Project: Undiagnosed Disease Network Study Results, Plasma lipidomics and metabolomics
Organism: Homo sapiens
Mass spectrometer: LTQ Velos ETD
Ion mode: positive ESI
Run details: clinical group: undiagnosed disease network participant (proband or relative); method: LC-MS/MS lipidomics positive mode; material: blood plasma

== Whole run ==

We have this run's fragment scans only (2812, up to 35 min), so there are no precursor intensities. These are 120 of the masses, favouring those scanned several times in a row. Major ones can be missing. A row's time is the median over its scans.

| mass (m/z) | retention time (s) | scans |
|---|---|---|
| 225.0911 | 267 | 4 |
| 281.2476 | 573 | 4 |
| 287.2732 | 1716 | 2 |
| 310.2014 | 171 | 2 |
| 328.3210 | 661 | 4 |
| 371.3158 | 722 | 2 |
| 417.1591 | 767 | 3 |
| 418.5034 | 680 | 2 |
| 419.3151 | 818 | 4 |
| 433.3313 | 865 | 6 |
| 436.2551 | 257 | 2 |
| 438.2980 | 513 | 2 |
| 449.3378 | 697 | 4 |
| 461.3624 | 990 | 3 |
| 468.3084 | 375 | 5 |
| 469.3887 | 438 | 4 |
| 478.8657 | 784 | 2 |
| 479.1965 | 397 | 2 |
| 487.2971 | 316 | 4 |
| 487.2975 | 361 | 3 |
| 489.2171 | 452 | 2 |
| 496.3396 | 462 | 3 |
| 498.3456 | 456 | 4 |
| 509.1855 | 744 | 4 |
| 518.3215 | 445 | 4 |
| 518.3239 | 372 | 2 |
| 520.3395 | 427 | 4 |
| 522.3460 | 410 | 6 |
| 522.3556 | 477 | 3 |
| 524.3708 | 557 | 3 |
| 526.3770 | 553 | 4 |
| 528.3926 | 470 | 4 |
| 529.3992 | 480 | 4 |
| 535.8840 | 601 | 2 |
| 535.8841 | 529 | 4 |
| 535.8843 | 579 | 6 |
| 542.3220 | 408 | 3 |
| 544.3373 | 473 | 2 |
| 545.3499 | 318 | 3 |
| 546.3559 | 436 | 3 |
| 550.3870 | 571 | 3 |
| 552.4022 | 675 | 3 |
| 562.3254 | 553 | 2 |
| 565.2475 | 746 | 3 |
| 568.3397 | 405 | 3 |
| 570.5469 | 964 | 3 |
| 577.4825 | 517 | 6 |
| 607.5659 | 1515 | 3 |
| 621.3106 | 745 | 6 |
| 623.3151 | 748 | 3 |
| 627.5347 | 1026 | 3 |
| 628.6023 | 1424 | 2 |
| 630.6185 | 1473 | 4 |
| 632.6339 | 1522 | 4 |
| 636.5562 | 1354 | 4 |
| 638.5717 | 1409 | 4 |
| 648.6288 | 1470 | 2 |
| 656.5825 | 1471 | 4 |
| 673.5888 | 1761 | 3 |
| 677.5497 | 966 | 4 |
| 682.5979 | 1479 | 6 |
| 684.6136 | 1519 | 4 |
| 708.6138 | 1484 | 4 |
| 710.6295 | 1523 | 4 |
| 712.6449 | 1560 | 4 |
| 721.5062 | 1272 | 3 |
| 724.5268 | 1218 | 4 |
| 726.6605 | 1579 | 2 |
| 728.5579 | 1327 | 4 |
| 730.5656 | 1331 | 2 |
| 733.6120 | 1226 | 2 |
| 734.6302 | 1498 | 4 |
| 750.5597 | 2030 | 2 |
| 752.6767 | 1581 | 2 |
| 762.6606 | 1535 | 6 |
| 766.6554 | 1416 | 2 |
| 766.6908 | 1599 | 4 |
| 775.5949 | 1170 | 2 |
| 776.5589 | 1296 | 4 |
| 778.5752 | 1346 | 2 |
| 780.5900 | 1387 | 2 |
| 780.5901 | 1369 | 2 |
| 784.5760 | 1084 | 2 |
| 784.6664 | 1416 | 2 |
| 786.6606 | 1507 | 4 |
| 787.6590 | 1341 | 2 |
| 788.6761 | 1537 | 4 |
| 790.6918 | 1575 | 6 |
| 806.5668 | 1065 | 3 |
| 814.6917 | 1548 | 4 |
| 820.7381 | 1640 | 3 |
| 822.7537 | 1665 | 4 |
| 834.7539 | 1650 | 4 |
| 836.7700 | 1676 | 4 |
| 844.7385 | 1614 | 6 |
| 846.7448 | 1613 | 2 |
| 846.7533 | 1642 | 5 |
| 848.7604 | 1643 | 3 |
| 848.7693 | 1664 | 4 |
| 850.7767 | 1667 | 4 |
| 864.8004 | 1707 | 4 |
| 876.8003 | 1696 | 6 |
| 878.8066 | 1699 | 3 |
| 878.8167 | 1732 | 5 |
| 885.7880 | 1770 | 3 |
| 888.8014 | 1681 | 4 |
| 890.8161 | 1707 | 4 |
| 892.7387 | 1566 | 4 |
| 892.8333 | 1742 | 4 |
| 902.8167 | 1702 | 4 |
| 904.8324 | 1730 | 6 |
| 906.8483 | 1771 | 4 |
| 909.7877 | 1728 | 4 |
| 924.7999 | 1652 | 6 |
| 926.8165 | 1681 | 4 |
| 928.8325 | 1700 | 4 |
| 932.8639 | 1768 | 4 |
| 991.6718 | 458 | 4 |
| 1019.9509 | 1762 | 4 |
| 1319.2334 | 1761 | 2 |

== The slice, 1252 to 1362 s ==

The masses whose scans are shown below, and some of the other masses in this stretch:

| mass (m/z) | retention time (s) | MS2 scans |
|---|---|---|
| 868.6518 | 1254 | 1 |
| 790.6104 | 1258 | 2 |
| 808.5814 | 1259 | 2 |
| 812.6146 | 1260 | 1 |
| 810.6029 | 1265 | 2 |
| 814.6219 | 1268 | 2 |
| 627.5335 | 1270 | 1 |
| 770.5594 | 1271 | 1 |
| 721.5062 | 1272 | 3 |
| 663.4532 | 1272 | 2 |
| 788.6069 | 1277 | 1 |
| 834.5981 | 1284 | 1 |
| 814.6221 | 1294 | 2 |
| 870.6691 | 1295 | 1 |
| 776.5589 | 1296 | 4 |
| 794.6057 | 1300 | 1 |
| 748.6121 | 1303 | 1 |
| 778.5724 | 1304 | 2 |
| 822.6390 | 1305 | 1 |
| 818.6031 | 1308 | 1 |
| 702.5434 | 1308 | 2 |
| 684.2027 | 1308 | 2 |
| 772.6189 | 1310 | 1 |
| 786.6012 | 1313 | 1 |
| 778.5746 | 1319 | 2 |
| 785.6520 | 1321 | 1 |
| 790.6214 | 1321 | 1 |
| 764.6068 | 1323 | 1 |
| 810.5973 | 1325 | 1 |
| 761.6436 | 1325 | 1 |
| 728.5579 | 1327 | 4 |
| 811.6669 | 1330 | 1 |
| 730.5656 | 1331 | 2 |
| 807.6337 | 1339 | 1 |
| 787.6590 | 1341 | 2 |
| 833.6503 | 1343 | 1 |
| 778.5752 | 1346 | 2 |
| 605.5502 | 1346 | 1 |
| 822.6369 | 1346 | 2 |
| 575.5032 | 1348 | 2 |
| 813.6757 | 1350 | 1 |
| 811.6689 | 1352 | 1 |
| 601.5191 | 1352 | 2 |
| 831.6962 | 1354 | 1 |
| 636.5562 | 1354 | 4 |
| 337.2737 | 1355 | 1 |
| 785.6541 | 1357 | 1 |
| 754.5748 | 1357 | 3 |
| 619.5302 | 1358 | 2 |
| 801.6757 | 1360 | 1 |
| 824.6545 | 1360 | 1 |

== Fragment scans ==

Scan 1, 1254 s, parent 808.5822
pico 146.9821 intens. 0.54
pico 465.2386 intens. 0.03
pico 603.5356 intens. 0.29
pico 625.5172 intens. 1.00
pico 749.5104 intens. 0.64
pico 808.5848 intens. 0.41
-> Ion formula probably C44H84NNaO8P+. Likely class: Glycerophospholipids.
Peak formulas, by exact mass:
- 146.9821 C2H5NaO4P+
- 603.5356 C39H71O4+
- 749.5104 C41H75NaO8P+
- 808.5848 C44H84NNaO8P+ precursor

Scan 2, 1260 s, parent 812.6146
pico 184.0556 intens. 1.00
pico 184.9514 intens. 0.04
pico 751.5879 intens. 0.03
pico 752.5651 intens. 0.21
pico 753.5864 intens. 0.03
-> The ion is C46H87NO8P+. This scan alone may not settle the call. Some main peaks are unassigned, so the spectrum may be mixed.

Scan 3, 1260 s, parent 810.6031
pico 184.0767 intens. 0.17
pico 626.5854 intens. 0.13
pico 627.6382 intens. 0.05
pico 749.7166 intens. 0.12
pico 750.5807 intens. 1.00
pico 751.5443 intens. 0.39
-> Likely the lipid PC 38:4 (C46H84NO8P, [M+H]+). This scan alone may not settle the call.
Peak formulas, by exact mass:
- 184.0767 C12H10NO+
- 626.5854 C42H76NO2+
- 750.5807 C44H81NO6P+

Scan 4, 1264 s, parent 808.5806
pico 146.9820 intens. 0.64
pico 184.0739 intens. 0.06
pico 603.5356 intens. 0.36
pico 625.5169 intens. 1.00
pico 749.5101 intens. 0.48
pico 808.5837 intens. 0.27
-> Ion formula probably C44H84NNaO8P+. Likely class: Glycerophospholipids.
Peak formulas, by exact mass:
- 146.9820 C2H5NaO4P+
- 603.5356 C39H71O4+
- 749.5101 C41H75NaO8P+
- 808.5837 C44H84NNaO8P+ precursor

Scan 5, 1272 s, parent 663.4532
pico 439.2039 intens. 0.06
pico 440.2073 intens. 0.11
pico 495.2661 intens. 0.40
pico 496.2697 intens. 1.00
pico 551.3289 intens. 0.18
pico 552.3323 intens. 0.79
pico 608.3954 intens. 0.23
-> Likely Tris(2,4-di-tert-butylphenyl)phosphate, CC(C)(C)c1ccc(OP(=O)(Oc2ccc(C(C)(C)C)cc2C(C)(C)C)Oc2ccc(C(C)(C)C)cc2C(C)(C)C)c(C(C)(C)C)c1 (C42H63O4P, [M+H]+).

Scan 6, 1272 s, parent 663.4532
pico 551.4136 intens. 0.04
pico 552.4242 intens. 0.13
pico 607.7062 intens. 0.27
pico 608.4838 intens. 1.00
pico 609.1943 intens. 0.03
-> The ion is C42H64O4P+. This scan alone may not settle the call.

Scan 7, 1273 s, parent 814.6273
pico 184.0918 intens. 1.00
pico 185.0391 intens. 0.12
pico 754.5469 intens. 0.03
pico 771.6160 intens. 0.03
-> Ion formula probably C46H89NO8P+. This scan alone may not settle the call. Some main peaks are unassigned, so the spectrum may be mixed.

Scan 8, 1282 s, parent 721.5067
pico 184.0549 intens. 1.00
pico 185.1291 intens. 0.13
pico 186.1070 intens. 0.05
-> Ion formula probably C38H73O12+. This scan alone may not settle the call. Some main peaks are unassigned, so the spectrum may be mixed.

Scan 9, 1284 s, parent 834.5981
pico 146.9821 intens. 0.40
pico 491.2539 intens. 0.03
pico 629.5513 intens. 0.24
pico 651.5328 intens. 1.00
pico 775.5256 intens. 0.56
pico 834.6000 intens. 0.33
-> Ion formula probably C46H86NNaO8P+. Likely class: Glycerophospholipids.
Peak formulas, by exact mass:
- 146.9821 C2H5NaO4P+
- 629.5513 C41H73O4+
- 775.5256 C43H77NaO8P+
- 834.6000 C46H86NNaO8P+ precursor

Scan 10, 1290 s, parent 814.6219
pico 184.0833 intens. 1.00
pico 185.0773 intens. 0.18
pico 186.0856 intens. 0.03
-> Ion formula probably C46H87NO8P+. The selected precursor is its M+2 isotope peak.

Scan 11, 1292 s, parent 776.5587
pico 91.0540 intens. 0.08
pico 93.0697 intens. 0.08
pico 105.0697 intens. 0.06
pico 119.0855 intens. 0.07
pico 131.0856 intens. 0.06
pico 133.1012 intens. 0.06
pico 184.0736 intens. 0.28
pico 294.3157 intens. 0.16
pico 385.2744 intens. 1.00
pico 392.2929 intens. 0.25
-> The ion is C45H79NO7P+. Likely class: Glycerophospholipids.
Peak formulas, by exact mass:
- 91.0540 C7H7+
- 93.0697 C7H9+
- 105.0697 C8H9+
- 119.0855 C9H11+
- 131.0856 C10H11+
- 133.1012 C10H13+
- 184.0736 C5H15NO4P+
- 294.3157 C20H40N+
- 385.2744 C25H37O3+
- 392.2929 C20H43NO4P+

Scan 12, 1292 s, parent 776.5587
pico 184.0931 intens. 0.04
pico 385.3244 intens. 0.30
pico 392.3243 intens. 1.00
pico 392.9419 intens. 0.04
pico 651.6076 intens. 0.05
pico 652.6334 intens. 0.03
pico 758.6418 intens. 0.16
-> Ion formula probably C45H79NO7P+. This scan alone may not settle the call. Some main peaks are unassigned, so the spectrum may be mixed.

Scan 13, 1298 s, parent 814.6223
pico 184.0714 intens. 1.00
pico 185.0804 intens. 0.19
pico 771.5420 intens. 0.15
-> Ion formula probably C46H87NO8P+. The selected precursor is its M+2 isotope peak.

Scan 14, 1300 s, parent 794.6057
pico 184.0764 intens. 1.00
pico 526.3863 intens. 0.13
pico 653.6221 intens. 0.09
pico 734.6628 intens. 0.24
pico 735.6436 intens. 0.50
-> Likely formula C46H84NO7P ([M+H]+, ion C46H85NO7P+). Likely class: Glycerophospholipids.
Peak formulas, by exact mass:
- 184.0764 C12H10NO+
- 526.3863 C26H57NO7P+
- 653.6221 C45H81O2+

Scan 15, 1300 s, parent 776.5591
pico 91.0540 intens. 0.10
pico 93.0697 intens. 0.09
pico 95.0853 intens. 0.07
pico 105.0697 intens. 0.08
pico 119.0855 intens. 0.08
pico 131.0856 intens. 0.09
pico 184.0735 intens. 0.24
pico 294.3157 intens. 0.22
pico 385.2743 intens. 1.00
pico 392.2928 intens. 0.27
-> The ion is C45H79NO7P+. Likely class: Glycerophospholipids.
Peak formulas, by exact mass:
- 91.0540 C7H7+
- 93.0697 C7H9+
- 95.0853 C7H11+
- 105.0697 C8H9+
- 119.0855 C9H11+
- 131.0856 C10H11+
- 184.0735 C5H15NO4P+
- 294.3157 C20H40N+
- 385.2743 C25H37O3+
- 392.2928 C20H43NO4P+

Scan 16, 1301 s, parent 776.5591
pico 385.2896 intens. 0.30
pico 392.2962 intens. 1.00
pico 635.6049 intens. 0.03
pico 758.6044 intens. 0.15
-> The ion is C45H79NO7P+. Likely class: Glycerophospholipids.
Peak formulas, by exact mass:
- 385.2896 C29H37+
- 392.2962 C27H38NO+

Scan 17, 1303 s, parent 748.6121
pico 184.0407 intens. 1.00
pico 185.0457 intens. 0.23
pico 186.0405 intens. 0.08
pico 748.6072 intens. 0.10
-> Ion formula probably C42H85NO7P+. The selected precursor is its M+2 isotope peak.

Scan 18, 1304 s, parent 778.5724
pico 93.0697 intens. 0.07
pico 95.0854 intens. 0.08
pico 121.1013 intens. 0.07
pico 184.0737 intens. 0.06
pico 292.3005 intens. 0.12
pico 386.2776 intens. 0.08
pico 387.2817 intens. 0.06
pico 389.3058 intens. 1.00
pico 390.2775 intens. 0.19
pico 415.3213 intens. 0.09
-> The ion is C45H81NO7P+. Likely class: Glycerophospholipids.
Peak formulas, by exact mass:
- 93.0697 C7H9+
- 95.0854 C7H11+
- 121.1013 C9H13+
- 184.0737 C5H15NO4P+
- 292.3005 C20H38N+
- 389.3058 C25H41O3+
- 415.3213 C27H43O3+

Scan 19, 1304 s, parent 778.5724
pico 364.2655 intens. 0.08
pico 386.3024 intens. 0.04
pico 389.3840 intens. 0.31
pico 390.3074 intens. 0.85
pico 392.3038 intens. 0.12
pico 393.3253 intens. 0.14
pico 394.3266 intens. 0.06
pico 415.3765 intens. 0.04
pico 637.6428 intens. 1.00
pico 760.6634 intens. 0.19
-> The ion is C45H81NO7P+. This scan alone may not settle the call. Some main peaks are unassigned, so the spectrum may be mixed.

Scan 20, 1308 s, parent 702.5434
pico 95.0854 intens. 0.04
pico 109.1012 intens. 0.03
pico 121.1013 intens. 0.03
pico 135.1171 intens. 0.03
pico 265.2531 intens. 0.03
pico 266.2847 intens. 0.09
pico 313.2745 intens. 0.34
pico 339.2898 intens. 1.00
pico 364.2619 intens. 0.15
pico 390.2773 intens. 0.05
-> The ion is C39H77NO7P+. Likely class: Glycerophospholipids.
Peak formulas, by exact mass:
- 95.0854 C7H11+
- 266.2847 C18H36N+
- 313.2745 C19H37O3+
- 339.2898 C21H39O3+
- 364.2619 C18H39NO4P+
- 390.2773 C20H41NO4P+

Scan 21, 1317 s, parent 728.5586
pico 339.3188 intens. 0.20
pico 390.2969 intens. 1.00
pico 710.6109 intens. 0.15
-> Ion formula probably C41H79NO7P+.

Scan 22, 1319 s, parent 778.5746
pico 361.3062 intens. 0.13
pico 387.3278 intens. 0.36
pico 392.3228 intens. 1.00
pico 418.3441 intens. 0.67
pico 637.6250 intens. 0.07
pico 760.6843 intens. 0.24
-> Ion formula probably C45H81NO7P+. This scan alone may not settle the call.

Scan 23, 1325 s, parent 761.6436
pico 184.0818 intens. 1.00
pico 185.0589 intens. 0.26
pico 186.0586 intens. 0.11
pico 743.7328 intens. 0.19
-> Ion formula probably C43H88N2O6P+. The selected precursor is its M+2 isotope peak.

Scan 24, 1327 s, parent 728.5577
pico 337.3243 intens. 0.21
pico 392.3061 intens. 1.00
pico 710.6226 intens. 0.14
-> Ion formula probably C41H79NO7P+. Likely class: Glycerophospholipids. This scan alone may not settle the call.

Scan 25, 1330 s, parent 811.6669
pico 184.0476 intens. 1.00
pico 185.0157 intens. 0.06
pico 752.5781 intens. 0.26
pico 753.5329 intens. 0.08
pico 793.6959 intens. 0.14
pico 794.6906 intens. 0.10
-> Ion formula probably C47H92N2O6P+. This scan alone may not settle the call.

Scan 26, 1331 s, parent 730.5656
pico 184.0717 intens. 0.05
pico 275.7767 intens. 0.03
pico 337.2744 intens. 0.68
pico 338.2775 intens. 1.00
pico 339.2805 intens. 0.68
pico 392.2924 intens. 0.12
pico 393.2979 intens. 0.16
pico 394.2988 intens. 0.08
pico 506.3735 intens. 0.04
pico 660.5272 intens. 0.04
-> Ion formula probably C41H79NO7P+. The selected precursor is its M+2 isotope peak.

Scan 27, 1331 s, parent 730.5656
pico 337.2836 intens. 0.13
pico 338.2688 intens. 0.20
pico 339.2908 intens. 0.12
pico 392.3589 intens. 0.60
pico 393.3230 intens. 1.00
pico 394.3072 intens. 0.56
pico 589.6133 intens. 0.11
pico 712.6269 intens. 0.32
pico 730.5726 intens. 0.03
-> Ion formula probably C41H79NO7P+. The selected precursor is its M+2 isotope peak.

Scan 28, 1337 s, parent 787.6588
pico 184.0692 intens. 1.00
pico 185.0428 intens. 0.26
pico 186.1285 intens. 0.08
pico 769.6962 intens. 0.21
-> Ion formula probably C45H90N2O6P+. The selected precursor is its M+2 isotope peak.

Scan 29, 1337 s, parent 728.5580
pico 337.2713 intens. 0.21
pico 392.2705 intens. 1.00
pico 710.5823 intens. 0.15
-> Ion formula probably C41H79NO7P+.

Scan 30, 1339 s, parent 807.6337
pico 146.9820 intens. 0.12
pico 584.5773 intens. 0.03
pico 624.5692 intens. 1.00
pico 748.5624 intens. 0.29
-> A weak lead: SM 40:2;O2, C45H89N2O6P, [M+Na]+.
Peak formulas, by exact mass:
- 146.9820 C2H5NaO4P+
- 748.5624 C42H80NNaO6P+

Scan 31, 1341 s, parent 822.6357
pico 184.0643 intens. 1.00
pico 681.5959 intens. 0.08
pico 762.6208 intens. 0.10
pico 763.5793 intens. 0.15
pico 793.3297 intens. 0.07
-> Ion formula probably C48H89NO7P+. This scan alone may not settle the call.
Peak formulas, by exact mass:
- 681.5959 C42H82O4P+

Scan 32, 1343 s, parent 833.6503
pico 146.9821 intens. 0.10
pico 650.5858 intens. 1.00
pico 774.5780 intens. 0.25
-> Likely formula C47H91N2O6P ([M+Na]+, ion C47H91N2NaO6P+). Likely class: Sphingolipids.
Peak formulas, by exact mass:
- 146.9821 C2H5NaO4P+
- 774.5780 C44H82NNaO6P+

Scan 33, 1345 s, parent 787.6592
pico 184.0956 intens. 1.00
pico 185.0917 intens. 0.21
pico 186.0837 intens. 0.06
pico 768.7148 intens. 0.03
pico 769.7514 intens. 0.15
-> Ion formula probably C45H90N2O6P+. The selected precursor is its M+2 isotope peak.

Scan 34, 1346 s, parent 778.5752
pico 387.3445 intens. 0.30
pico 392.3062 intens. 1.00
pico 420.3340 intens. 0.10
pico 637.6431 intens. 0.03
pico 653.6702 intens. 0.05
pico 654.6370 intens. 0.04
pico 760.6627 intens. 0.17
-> The ion is C45H81NO7P+. Likely class: Glycerophospholipids. This scan alone may not settle the call.

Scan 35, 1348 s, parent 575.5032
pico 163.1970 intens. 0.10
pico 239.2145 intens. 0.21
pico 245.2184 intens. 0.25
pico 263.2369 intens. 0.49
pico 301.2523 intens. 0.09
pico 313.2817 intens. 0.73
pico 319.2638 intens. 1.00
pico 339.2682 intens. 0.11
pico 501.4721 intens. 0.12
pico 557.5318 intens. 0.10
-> Ion formula probably C37H67O4+.

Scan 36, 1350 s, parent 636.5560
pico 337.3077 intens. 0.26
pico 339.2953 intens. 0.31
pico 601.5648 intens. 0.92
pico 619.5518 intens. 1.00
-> Reads as inorganic or metal-containing ion.

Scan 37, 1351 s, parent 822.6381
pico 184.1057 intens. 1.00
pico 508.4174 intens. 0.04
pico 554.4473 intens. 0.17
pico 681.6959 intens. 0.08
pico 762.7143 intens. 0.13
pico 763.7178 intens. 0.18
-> Ion formula probably C48H89NO7P+. This scan alone may not settle the call. Some main peaks are unassigned, so the spectrum may be mixed.

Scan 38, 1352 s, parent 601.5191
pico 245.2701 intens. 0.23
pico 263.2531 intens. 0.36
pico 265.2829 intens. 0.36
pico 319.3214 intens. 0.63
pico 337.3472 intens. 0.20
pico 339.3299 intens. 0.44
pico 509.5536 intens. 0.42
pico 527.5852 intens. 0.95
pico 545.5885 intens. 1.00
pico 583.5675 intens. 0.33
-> Ion formula probably C39H69O4+.

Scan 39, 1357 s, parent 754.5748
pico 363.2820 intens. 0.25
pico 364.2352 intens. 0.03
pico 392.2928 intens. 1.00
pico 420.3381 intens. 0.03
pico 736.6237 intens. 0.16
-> Ion formula probably C43H81NO7P+. Likely class: Glycerophospholipids.
Peak formulas, by exact mass:
- 392.2928 C20H43NO4P+

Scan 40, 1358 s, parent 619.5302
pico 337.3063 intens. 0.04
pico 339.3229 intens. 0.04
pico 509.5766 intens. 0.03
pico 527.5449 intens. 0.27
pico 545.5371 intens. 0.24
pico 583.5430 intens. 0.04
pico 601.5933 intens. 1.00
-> Ion formula probably C39H71O5+. This scan alone may not settle the call. Some main peaks are unassigned, so the spectrum may be mixed.

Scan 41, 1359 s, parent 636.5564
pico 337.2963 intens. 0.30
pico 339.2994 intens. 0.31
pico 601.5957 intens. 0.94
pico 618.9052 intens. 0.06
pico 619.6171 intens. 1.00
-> Ion formula probably C39H74NO5+. This scan alone may not settle the call. Some main peaks are unassigned, so the spectrum may be mixed.

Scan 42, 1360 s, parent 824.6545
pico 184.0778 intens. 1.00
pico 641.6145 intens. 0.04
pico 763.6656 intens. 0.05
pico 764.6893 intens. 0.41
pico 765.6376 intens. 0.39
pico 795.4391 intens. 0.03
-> Ion formula probably C48H91NO7P+. Some main peaks are unassigned, so the spectrum may be mixed.

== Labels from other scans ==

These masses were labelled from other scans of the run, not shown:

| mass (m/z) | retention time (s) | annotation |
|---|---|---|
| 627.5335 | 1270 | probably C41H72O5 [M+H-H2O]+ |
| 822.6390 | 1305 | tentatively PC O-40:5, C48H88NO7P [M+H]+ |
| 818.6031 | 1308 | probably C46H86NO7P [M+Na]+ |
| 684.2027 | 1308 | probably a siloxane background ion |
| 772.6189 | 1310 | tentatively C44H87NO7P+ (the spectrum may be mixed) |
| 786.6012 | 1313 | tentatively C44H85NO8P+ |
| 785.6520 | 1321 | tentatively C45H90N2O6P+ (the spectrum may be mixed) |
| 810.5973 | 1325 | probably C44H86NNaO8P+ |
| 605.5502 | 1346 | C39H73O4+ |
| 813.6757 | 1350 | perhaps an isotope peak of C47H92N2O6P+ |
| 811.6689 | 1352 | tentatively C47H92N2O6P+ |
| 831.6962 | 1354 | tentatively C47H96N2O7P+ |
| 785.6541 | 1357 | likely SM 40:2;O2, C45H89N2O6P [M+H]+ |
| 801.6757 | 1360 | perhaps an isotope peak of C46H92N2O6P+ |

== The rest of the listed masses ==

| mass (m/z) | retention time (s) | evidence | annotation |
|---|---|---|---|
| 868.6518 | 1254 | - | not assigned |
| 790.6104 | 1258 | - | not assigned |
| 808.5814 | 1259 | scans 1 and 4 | tentatively C44H84NNaO8P+ |
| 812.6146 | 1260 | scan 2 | probably C46H87NO8P+ (the spectrum may be mixed) |
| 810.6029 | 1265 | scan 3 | likely PC 38:4, C46H84NO8P [M+H]+ |
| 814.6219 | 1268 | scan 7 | tentatively C46H89NO8P+ (the spectrum may be mixed) |
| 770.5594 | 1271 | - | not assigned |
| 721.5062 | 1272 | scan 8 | tentatively C38H73O12+ (the spectrum may be mixed) |
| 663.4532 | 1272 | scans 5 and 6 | likely Tris(2,4-di-tert-butylphenyl)phosphate, C42H63O4P [M+H]+, usually a lab contaminant |
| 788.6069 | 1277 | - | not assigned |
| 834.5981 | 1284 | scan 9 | tentatively C46H86NNaO8P+ |
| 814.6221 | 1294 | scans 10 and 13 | perhaps an isotope peak of C46H87NO8P+ |
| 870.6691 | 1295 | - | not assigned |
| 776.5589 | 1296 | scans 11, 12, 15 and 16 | C45H79NO7P+ |
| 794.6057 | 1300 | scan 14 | probably C46H84NO7P [M+H]+ |
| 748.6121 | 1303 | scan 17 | perhaps an isotope peak of C42H85NO7P+ |
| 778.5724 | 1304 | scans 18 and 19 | C45H81NO7P+ |
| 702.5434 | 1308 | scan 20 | C39H77NO7P+ |
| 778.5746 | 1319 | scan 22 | tentatively C45H81NO7P+ |
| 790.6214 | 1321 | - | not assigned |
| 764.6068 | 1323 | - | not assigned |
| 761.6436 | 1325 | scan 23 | perhaps an isotope peak of C43H88N2O6P+ |
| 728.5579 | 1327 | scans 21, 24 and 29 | tentatively C41H79NO7P+ |
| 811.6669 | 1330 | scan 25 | tentatively C47H92N2O6P+ |
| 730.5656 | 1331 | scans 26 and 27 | perhaps an isotope peak of C41H79NO7P+ |
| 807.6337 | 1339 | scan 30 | tentatively SM 40:2;O2, C45H89N2O6P [M+Na]+ |
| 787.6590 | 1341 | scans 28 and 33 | perhaps an isotope peak of C45H90N2O6P+ |
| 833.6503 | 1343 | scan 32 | probably C47H91N2O6P [M+Na]+ |
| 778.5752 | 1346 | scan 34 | probably C45H81NO7P+ |
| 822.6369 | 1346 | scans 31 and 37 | tentatively C48H89NO7P+ |
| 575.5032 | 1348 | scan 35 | tentatively C37H67O4+ |
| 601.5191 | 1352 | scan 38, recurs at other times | tentatively C39H69O4+ (perhaps background, or a peak's tail) |
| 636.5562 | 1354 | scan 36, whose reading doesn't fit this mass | not assigned |
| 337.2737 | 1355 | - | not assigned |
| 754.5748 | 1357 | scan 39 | tentatively C43H81NO7P+ |
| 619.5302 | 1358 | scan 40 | tentatively C39H71O5+ (the spectrum may be mixed) |
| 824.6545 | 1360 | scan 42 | tentatively C48H91NO7P+ (the spectrum may be mixed) |